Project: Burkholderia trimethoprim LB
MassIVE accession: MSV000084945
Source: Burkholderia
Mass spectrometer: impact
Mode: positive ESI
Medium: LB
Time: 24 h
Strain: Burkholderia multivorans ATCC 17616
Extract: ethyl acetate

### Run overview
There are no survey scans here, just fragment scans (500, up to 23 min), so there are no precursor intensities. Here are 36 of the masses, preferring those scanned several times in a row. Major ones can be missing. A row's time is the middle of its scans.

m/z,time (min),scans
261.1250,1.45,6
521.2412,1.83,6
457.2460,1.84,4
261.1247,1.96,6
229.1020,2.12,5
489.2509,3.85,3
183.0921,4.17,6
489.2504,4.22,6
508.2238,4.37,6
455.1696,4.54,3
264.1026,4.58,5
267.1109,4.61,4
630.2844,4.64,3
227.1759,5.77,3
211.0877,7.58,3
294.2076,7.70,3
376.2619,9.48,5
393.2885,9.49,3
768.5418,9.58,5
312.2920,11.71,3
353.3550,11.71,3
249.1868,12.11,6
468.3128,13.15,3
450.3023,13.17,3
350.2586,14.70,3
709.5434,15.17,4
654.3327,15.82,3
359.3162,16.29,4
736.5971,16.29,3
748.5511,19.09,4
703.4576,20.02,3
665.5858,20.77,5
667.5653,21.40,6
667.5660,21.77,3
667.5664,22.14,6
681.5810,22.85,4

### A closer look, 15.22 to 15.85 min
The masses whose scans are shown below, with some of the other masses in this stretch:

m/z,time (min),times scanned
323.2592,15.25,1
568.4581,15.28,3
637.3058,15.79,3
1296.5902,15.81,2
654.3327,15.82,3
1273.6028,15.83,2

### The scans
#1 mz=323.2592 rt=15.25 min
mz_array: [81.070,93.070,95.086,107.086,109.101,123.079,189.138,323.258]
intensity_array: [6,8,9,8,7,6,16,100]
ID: Ion formula probably C20H35O3+.

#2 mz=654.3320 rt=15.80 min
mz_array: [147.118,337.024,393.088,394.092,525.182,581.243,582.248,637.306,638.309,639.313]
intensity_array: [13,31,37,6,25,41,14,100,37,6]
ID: Losses from the precursor: NH3 to 637.306. Fragments with one fitting formula: 147.118 C11H15+. Tentative formulas, best first: C36H48NO10+ 0.24; C42H44N3O4+ 0.16.

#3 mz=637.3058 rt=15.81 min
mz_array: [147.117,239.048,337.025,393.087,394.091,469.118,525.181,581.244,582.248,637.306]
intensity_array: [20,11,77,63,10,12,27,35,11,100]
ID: Losses from the precursor: C4H8 to 581.244. Ion formula probably C33H51O8P2+.

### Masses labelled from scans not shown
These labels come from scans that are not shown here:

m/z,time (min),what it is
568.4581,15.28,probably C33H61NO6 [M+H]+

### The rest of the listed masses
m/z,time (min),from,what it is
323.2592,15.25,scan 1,tentatively C20H35O3+
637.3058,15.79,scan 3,tentatively C33H51O8P2+
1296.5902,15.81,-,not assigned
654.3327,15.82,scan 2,not assigned
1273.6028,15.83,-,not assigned